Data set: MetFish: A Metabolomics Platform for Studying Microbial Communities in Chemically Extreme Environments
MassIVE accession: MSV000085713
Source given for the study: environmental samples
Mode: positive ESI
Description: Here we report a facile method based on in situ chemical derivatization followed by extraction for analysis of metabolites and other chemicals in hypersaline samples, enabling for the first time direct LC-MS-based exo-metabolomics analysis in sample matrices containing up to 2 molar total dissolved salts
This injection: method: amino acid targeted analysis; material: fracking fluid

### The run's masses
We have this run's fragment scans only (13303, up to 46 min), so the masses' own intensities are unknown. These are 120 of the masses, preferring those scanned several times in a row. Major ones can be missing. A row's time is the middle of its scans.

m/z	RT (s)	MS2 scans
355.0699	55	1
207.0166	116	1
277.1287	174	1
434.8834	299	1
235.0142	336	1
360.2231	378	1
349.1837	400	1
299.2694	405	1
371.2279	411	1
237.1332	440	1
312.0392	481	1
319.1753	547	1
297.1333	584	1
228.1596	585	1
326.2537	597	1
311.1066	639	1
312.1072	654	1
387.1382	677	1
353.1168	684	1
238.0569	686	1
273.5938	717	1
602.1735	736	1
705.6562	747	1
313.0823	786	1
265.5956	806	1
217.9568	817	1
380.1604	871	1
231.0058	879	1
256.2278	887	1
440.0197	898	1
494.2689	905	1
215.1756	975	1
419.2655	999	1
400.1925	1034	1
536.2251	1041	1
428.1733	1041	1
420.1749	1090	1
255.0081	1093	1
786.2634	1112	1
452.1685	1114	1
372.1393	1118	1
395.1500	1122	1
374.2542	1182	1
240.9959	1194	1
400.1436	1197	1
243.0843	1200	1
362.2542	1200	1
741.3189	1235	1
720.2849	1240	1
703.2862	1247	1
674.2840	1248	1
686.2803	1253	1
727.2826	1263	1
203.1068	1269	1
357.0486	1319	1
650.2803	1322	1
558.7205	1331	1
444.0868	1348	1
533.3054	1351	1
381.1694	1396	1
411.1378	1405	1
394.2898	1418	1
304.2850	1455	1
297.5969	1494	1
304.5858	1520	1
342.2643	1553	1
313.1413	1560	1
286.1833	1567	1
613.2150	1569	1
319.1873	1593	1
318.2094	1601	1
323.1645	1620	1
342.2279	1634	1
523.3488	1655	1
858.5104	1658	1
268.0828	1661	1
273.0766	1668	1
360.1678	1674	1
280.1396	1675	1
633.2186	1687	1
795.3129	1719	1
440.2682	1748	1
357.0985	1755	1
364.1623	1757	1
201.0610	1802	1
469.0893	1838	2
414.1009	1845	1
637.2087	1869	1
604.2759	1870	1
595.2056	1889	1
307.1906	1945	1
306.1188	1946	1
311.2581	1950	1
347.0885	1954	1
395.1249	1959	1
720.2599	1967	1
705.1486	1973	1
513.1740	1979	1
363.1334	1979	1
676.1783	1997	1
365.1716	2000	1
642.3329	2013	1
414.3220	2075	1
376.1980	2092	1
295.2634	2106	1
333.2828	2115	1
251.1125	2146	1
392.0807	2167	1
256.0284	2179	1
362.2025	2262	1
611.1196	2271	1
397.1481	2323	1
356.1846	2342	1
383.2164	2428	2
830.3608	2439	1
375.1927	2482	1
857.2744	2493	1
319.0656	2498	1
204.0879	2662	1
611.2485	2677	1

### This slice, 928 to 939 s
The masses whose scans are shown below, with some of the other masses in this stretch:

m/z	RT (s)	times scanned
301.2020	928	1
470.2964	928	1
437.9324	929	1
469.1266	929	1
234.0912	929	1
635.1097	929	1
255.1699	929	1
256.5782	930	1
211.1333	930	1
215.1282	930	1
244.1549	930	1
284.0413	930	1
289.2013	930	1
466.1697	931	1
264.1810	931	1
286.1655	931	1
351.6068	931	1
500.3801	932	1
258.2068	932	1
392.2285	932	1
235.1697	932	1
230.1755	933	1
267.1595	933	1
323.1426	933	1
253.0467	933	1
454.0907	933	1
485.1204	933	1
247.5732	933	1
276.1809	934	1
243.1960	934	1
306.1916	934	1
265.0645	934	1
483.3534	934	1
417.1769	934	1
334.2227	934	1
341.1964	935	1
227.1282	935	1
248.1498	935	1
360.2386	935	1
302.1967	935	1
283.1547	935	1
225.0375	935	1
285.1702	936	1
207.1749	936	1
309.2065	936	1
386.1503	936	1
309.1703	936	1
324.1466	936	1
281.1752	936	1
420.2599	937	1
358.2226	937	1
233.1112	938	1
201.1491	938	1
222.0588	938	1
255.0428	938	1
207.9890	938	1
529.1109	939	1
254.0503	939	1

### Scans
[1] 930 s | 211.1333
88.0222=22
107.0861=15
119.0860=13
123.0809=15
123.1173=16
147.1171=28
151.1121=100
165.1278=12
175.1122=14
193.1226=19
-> The ion is C12H19O3+.
Peak formulas, by exact mass:
m/z 193.1226 C12H17O2+ loss of H2O
m/z 175.1122 C12H15O+ loss of 2 H2O
m/z 165.1278 C11H17O+ loss of CH2O2
m/z 151.1121 C10H15O+ loss of C2H4O2
m/z 147.1171 C11H15+ loss of CH2O2 + H2O
m/z 123.1173 C9H15+ loss of C3H4O3
m/z 123.0809 C8H11O+ loss of C4H8O2
m/z 119.0860 C9H11+ loss of C3H8O3
m/z 107.0861 C8H11+ loss of C4H8O3

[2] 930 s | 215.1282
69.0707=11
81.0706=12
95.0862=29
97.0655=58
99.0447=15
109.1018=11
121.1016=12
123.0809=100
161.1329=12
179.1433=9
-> Ion C11H19O4+, likely [M+H]+ of C11H18O4; structure open.
Peak formulas, by exact mass:
m/z 123.0809 C8H11O+ loss of C3H8O3
m/z 121.1016 C9H13+ loss of C2H6O4
m/z 109.1018 C8H13+ loss of C3H6O4
m/z 99.0447 C5H7O2+ loss of C6H12O2
m/z 97.0655 C6H9O+ loss of C5H10O3
m/z 95.0862 C7H11+ loss of C4H8O4
m/z 81.0706 C6H9+ loss of C5H10O4
m/z 69.0707 C5H9+ loss of C6H10O4

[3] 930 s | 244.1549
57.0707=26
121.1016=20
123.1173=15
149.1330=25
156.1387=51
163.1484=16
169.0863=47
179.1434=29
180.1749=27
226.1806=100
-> Tentative composition C12H22NO4+.
Peak formulas, by exact mass:
m/z 169.0863 C9H13O3+ loss of C3H9NO
m/z 156.1387 C9H18NO+ loss of C3H4O3
m/z 149.1330 C11H17+ loss of CH5NO4
m/z 123.1173 C9H15+ loss of C3H7NO4
m/z 121.1016 C9H13+ loss of C3H9NO4
m/z 57.0707 C4H9+ loss of C8H13NO4

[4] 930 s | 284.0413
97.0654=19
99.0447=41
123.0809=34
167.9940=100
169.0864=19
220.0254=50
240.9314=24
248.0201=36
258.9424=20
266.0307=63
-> Tentative composition C12H14NO3S2+.
Chance of each structure for C12H13NO3S2 [M+H]+:
OCC1OC(n2ccc3ccsc3c2=S)CC1O 0.13
not listed 0.87
Peak formulas, by exact mass:
m/z 266.0307 C12H12NO2S2+ loss of H2O
m/z 248.0201 C12H10NOS2+ loss of 2 H2O
m/z 220.0254 C11H10NS2+ loss of CH2O2 + H2O
m/z 167.9940 C7H6NS2+ loss of C5H8O3
m/z 123.0809 C8H11O+ loss of C4H3NO2S2
m/z 99.0447 C5H7O2+ loss of C7H7NOS2
m/z 97.0654 C6H9O+ loss of C6H5NO2S2

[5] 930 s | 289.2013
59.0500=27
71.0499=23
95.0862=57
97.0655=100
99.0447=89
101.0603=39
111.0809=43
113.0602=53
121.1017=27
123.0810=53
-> Tentative composition C15H29O5+.
Peak formulas, by exact mass:
m/z 123.0810 C8H11O+
m/z 121.1017 C9H13+
m/z 113.0602 C6H9O2+ loss of C9H20O3
m/z 111.0809 C7H11O+ loss of C8H18O4
m/z 101.0603 C5H9O2+ loss of C10H20O3
m/z 99.0447 C5H7O2+ loss of C10H22O3
m/z 97.0655 C6H9O+ loss of C9H20O4
m/z 95.0862 C7H11+ loss of C8H18O5
m/z 71.0499 C4H7O+
m/z 59.0500 C3H7O+

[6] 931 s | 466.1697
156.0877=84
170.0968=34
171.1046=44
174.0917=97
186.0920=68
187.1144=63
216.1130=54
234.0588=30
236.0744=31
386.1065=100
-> Unknown.

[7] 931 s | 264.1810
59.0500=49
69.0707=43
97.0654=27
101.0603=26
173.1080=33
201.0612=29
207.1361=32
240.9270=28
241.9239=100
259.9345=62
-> Tentative composition C12H26NO5+. The call may need more than this one scan.

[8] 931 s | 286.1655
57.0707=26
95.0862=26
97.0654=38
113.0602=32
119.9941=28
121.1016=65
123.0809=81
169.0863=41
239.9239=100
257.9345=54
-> Tentative composition C14H24NO5+.
Peak formulas, by exact mass:
m/z 169.0863 C9H13O3+ loss of C5H11NO2
m/z 123.0809 C8H11O+ loss of C6H13NO4
m/z 121.1016 C9H13+ loss of C5H11NO5
m/z 119.9941 C2H2NO5+ loss of C12H22
m/z 113.0602 C6H9O2+ loss of C8H15NO3
m/z 97.0654 C6H9O+ loss of C8H15NO4
m/z 95.0862 C7H11+ loss of C7H13NO5
m/z 57.0707 C4H9+

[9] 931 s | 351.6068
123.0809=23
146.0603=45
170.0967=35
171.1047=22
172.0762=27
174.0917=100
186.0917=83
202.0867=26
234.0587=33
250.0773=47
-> Low-mass fragments fit 123.0809 C8H11O+.

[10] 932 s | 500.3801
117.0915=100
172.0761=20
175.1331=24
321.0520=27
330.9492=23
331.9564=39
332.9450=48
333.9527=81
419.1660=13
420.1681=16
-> Tentative composition C24H54NO9+. Much of the strong signal is not assigned to this ion.

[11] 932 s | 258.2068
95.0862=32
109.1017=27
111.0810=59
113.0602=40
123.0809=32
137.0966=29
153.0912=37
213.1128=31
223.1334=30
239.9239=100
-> Tentative composition C14H28NO3+.
Peak formulas, by exact mass:
m/z 137.0966 C9H13O+
m/z 123.0809 C8H11O+
m/z 113.0602 C6H9O2+ loss of C8H19NO
m/z 111.0810 C7H11O+ loss of C7H17NO2
m/z 109.1017 C8H13+ loss of C6H15NO3
m/z 95.0862 C7H11+ loss of C7H17NO3

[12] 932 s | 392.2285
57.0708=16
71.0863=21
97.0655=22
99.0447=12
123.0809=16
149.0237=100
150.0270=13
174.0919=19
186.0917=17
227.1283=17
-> Tentative composition C18H34NO8+.
Peak formulas, by exact mass:
m/z 227.1283 C12H19O4+ loss of C6H15NO4
m/z 186.0917 C12H12NO+
m/z 149.0237 C8H5O3+
m/z 123.0809 C8H11O+
m/z 99.0447 C5H7O2+
m/z 97.0655 C6H9O+
m/z 71.0863 C5H11+
m/z 57.0708 C4H9+

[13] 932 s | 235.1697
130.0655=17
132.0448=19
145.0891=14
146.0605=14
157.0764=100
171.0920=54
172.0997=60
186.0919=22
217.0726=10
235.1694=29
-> Tentative composition C15H23O2+. Much of the strong signal is not assigned to this ion.

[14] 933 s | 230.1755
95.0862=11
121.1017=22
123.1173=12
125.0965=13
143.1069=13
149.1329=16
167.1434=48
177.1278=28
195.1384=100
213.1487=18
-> Ion C12H24NO3+, likely [M+NH4]+ of C12H20O3; structure open.
Peak formulas, by exact mass:
m/z 213.1487 C12H21O3+ loss of NH3
m/z 195.1384 C12H19O2+ loss of H2O + NH3
m/z 177.1278 C12H17O+ loss of 2 H2O + NH3
m/z 167.1434 C11H19O+ loss of CH5NO2
m/z 149.1329 C11H17+
m/z 143.1069 C8H15O2+ loss of C4H9NO
m/z 125.0965 C8H13O+ loss of C4H11NO2
m/z 123.1173 C9H15+ loss of C3H9NO3
m/z 121.1017 C9H13+
m/z 95.0862 C7H11+ loss of C5H13NO3

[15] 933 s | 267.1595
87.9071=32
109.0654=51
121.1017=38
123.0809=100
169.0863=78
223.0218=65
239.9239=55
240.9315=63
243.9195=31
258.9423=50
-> The ion is C15H23O4+.
Chance of each structure for C15H22O4 [M+H]+:
Sambucinol, CC1=CC23OC4C(O)CC(C)(C4(CO)O2)C3(C)CC1 0.14
not listed 0.86
Peak formulas, by exact mass:
m/z 169.0863 C9H13O3+ loss of C6H10O
m/z 123.0809 C8H11O+ loss of C7H12O3
m/z 121.1017 C9H13+ loss of C6H10O4
m/z 109.0654 C7H9O+ loss of C8H14O3

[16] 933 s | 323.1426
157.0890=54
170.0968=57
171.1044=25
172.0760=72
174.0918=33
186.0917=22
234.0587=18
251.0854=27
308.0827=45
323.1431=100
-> Ion C16H23N2O3S+, likely [M+H]+ of C16H22N2O3S; structure open.
Peak formulas, by exact mass:
m/z 323.1431 precursor
m/z 251.0854 C12H15N2O2S+ loss of C4H8O
m/z 234.0587 C12H12NO2S+ loss of C4H11NO
m/z 186.0917 C12H12NO+ loss of C4H11NO2S
m/z 172.0760 C11H10NO+ loss of C5H13NO2S
m/z 157.0890 C11H11N+•

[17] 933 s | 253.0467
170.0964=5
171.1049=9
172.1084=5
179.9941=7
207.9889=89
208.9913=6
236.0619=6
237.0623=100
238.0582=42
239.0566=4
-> Losses from the precursor: C2H7N to 207.9889.

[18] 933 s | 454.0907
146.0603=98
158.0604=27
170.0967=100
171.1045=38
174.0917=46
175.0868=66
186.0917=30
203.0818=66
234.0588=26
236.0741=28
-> Unknown.

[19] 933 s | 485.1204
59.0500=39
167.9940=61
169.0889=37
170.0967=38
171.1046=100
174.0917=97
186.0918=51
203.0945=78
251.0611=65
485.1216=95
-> Tentative composition C24H25N2O5S2+.
Peak formulas, by exact mass:
m/z 485.1216 precursor
m/z 203.0945 C12H13NO2+•
m/z 186.0918 C12H12NO+
m/z 169.0889 C12H11N+•
m/z 59.0500 C3H7O+

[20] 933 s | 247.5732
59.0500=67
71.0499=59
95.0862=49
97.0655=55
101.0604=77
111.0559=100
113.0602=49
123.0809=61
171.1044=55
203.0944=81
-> Not annotated.

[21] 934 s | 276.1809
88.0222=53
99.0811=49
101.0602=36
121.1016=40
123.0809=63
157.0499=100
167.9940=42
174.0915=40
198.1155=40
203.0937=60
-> Tentative composition C13H26NO5+.
Peak formulas, by exact mass:
m/z 123.0809 C8H11O+
m/z 121.1016 C9H13+
m/z 101.0602 C5H9O2+ loss of C8H17NO3
m/z 99.0811 C6H11O+ loss of C7H15NO4

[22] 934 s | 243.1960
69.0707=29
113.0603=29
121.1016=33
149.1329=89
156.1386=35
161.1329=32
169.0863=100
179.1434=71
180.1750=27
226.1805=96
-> Tentative composition C14H27O3+.
Chance of each structure for C14H26O3 [M+H]+:
ethyl (E,2S,6R,8S)-8-hydroxy-2,4,6-trimethylnon-4-enoate, CCOC(=O)C(C)CC(C)=CC(C)CC(C)O 0.13
not listed 0.87
Peak formulas, by exact mass:
m/z 179.1434 C12H19O+
m/z 161.1329 C12H17+
m/z 149.1329 C11H17+
m/z 121.1016 C9H13+
m/z 113.0603 C6H9O2+ loss of C8H18O
m/z 69.0707 C5H9+ loss of C9H18O3

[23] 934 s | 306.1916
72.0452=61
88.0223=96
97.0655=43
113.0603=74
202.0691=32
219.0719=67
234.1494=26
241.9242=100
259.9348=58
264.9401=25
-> Tentative composition C14H28NO6+. The call may need more than this one scan.

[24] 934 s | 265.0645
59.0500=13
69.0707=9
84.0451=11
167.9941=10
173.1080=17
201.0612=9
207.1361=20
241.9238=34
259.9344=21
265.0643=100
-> Tentative composition C12H13N2O3S+. The call may need more than this one scan.

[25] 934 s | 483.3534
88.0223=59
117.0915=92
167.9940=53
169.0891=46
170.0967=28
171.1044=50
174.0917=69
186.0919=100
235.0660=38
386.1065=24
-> Tentative composition C24H51O9+. This ion alone may not settle the call. Much of the strong signal is not assigned to this ion.

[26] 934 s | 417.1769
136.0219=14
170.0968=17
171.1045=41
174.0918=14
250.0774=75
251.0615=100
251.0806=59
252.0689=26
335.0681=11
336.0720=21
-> Unassigned.

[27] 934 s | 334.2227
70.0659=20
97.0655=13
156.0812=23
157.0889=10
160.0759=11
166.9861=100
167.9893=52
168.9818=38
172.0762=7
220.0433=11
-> Tentative composition C16H32NO6+. The call may need more than this one scan.

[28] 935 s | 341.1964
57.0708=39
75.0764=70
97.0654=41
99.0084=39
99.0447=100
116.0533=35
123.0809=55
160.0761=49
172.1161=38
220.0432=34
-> Tentative composition C18H29O6+. This ion alone may not settle the call.
Peak formulas, by exact mass:
m/z 123.0809 C8H11O+
m/z 99.0447 C5H7O2+
m/z 99.0084 C4H3O3+
m/z 97.0654 C6H9O+
m/z 57.0708 C4H9+

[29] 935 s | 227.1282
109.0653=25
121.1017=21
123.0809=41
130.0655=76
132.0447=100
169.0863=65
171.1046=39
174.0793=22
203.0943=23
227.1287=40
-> Tentative composition C12H19O4+. Much of the strong signal is not assigned to this ion.

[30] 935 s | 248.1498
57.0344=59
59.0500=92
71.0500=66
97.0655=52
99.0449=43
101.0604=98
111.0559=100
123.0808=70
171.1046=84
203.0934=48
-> Ion C11H22NO5+, likely [M+NH4]+ of C11H18O5; structure open.
Peak formulas, by exact mass:
m/z 203.0934 C9H15O5+ loss of C2H7N
m/z 123.0808 C8H11O+
m/z 101.0604 C5H9O2+ loss of C6H13NO3
m/z 99.0449 C5H7O2+ loss of C6H15NO3
m/z 97.0655 C6H9O+ loss of C5H13NO4
m/z 71.0500 C4H7O+ loss of C7H15NO4
m/z 59.0500 C3H7O+ loss of C8H15NO4
m/z 57.0344 C3H5O+ loss of C8H17NO4

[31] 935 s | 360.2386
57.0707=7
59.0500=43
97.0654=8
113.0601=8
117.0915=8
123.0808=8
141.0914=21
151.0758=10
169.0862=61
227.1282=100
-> Ion C18H34NO6+, likely [M+NH4]+ of C18H30O6; structure open.
Peak formulas, by exact mass:
m/z 227.1282 C12H19O4+ loss of C6H15NO2
m/z 169.0862 C9H13O3+ loss of C9H21NO3
m/z 151.0758 C9H11O2+
m/z 141.0914 C8H13O2+
m/z 123.0808 C8H11O+
m/z 117.0915 C6H13O2+
m/z 113.0601 C6H9O2+
m/z 97.0654 C6H9O+
m/z 59.0500 C3H7O+
m/z 57.0707 C4H9+

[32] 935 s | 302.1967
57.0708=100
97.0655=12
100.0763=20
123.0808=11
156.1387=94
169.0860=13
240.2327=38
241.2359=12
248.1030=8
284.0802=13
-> The ion is C15H28NO5+.
Peak formulas, by exact mass:
m/z 169.0860 C9H13O3+ loss of C6H15NO2
m/z 156.1387 C9H18NO+ loss of C6H10O4
m/z 123.0808 C8H11O+ loss of C7H17NO4
m/z 97.0655 C6H9O+
m/z 57.0708 C4H9+

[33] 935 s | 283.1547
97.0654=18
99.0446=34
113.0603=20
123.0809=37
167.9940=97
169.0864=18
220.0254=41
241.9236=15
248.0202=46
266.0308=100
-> The ion is C15H23O5+. Much of the strong signal is not assigned to this ion.

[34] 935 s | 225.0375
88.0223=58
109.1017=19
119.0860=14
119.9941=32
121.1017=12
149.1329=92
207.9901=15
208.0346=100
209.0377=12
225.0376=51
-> Unknown.

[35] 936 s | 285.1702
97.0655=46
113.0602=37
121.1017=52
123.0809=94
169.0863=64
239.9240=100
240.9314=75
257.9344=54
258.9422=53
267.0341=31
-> Tentative composition C15H25O5+.
Peak formulas, by exact mass:
m/z 169.0863 C9H13O3+ loss of C6H12O2
m/z 123.0809 C8H11O+ loss of C7H14O4
m/z 121.1017 C9H13+ loss of C6H12O5
m/z 113.0602 C6H9O2+ loss of C9H16O3
m/z 97.0655 C6H9O+ loss of C9H16O4

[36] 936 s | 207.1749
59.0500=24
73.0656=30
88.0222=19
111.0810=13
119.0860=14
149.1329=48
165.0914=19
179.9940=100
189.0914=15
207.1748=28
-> Tentative composition C14H23O+.
Chance of each structure for C14H22O [M+H]+:
alpha-Irone, CC(=O)C=CC1C(C)=CCC(C)C1(C)C 0.23
beta-Irone, CC(=O)C=CC1=C(C)CCC(C)C1(C)C 0.05
CCC1=CCCC(C)(C)C1C=CC(C)=O 0.04
not listed 0.68
Peak formulas, by exact mass:
m/z 207.1748 precursor
m/z 149.1329 C11H17+ loss of C3H6O
m/z 119.0860 C9H11+ loss of C5H12O
m/z 111.0810 C7H11O+ loss of C7H12
m/z 73.0656 C4H9O+ loss of C10H14
m/z 59.0500 C3H7O+ loss of C11H16

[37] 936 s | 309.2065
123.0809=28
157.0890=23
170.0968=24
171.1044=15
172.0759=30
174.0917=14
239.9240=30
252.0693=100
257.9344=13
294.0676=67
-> Tentative composition C18H29O4+. The call may need more than this one scan. Much of the strong signal is not assigned to this ion.

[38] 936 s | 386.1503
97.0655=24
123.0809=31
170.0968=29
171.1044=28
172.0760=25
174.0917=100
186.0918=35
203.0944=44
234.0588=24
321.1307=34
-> Tentative composition C18H25N3NaO3S+. This ion alone may not settle the call.
Peak formulas, by exact mass:
m/z 234.0588 C12H12NO2S+ loss of C6H13N2NaO
m/z 203.0944 C12H13NO2+•
m/z 186.0918 C12H12NO+
m/z 172.0760 C11H10NO+
m/z 123.0809 C8H11O+
m/z 97.0655 C6H9O+

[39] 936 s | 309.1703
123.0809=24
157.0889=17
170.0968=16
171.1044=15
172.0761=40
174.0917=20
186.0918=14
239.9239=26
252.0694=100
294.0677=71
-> Low-mass fragments fit 123.0809 C8H11O+.

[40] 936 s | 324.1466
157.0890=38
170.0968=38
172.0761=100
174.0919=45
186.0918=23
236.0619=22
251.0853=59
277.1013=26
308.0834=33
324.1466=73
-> Tentative composition C16H23N2O3S+. What was isolated is the M+1 isotope of that ion.

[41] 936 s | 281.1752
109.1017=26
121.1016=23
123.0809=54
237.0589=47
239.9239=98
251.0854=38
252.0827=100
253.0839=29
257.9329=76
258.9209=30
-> Tentative composition C16H25O4+. Much of the strong signal is not assigned to this ion.

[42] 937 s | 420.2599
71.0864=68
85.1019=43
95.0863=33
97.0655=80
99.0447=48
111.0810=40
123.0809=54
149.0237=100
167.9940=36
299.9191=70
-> Tentative composition C20H38NO8+.
Peak formulas, by exact mass:
m/z 149.0237 C8H5O3+
m/z 123.0809 C8H11O+
m/z 111.0810 C7H11O+
m/z 99.0447 C5H7O2+
m/z 97.0655 C6H9O+
m/z 95.0863 C7H11+
m/z 85.1019 C6H13+
m/z 71.0864 C5H11+

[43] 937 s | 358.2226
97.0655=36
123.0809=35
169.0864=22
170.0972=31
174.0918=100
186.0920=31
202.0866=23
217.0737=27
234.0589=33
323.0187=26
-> Tentative composition C18H32NO6+.
Peak formulas, by exact mass:
m/z 186.0920 C12H12NO+
m/z 169.0864 C9H13O3+ loss of C9H19NO3
m/z 123.0809 C8H11O+
m/z 97.0655 C6H9O+

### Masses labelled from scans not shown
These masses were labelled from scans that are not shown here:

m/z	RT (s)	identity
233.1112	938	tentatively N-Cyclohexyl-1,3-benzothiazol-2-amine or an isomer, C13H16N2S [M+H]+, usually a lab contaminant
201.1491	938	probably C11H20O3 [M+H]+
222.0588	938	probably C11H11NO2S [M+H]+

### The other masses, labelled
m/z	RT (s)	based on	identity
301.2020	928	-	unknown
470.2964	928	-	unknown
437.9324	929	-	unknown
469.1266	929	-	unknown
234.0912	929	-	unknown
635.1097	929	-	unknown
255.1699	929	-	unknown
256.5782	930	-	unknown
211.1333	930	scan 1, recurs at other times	C12H19O3+ (perhaps background, or a peak's tail)
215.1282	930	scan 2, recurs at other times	probably C11H18O4 [M+H]+ (perhaps background, or a peak's tail)
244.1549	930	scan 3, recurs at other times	tentatively C12H22NO4+ (perhaps background, or a peak's tail)
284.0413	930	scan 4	tentatively C12H14NO3S2+
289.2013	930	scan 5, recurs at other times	tentatively C15H29O5+ (perhaps background, or a peak's tail)
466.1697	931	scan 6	unknown
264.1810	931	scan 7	tentatively C12H26NO5+
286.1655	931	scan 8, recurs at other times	tentatively C14H24NO5+ (perhaps background, or a peak's tail)
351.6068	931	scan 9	unknown
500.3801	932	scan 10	tentatively C24H54NO9+ (the spectrum may be mixed)
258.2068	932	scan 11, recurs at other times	tentatively C14H28NO3+ (perhaps background, or a peak's tail)
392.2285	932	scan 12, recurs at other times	tentatively C18H34NO8+ (perhaps background, or a peak's tail)
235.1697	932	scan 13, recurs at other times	tentatively C15H23O2+ (the spectrum may be mixed) (perhaps background, or a peak's tail)
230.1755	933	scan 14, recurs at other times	probably C12H20O3 [M+NH4]+ (perhaps background, or a peak's tail)
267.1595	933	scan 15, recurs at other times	C15H23O4+ (perhaps background, or a peak's tail)
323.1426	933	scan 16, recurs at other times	probably C16H22N2O3S [M+H]+ (perhaps background, or a peak's tail)
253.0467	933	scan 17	unknown
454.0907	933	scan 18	unknown
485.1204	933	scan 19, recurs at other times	tentatively C24H25N2O5S2+ (perhaps background, or a peak's tail)
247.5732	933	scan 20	unknown
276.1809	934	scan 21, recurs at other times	tentatively C13H26NO5+ (perhaps background, or a peak's tail)
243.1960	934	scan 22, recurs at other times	tentatively C14H27O3+ (perhaps background, or a peak's tail)
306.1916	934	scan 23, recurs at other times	tentatively C14H28NO6+ (perhaps background, or a peak's tail)
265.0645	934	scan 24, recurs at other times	tentatively C12H13N2O3S+ (perhaps background, or a peak's tail)
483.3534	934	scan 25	tentatively C24H51O9+ (the spectrum may be mixed)
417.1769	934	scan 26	unknown
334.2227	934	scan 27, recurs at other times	tentatively C16H32NO6+ (perhaps background, or a peak's tail)
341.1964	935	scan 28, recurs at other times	tentatively C18H29O6+ (perhaps background, or a peak's tail)
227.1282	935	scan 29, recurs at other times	tentatively C12H19O4+ (the spectrum may be mixed) (perhaps background, or a peak's tail)
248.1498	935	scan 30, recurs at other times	probably C11H18O5 [M+NH4]+ (perhaps background, or a peak's tail)
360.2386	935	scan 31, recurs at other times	probably C18H30O6 [M+NH4]+ (perhaps background, or a peak's tail)
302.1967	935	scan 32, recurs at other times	C15H28NO5+ (perhaps background, or a peak's tail)
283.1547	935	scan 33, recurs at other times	probably C15H23O5+ (the spectrum may be mixed) (perhaps background, or a peak's tail)
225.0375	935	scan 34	unknown
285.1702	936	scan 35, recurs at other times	tentatively C15H25O5+ (perhaps background, or a peak's tail)
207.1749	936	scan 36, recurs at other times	tentatively C14H23O+ (perhaps background, or a peak's tail)
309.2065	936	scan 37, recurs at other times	tentatively C18H29O4+ (the spectrum may be mixed) (perhaps background, or a peak's tail)
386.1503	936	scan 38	tentatively C18H25N3NaO3S+
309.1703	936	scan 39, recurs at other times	unknown (perhaps background, or a peak's tail)
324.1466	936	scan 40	perhaps an isotope peak of C16H23N2O3S+
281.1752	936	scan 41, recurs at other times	tentatively C16H25O4+ (the spectrum may be mixed) (perhaps background, or a peak's tail)
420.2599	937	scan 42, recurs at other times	tentatively C20H38NO8+ (perhaps background, or a peak's tail)
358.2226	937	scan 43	tentatively C18H32NO6+
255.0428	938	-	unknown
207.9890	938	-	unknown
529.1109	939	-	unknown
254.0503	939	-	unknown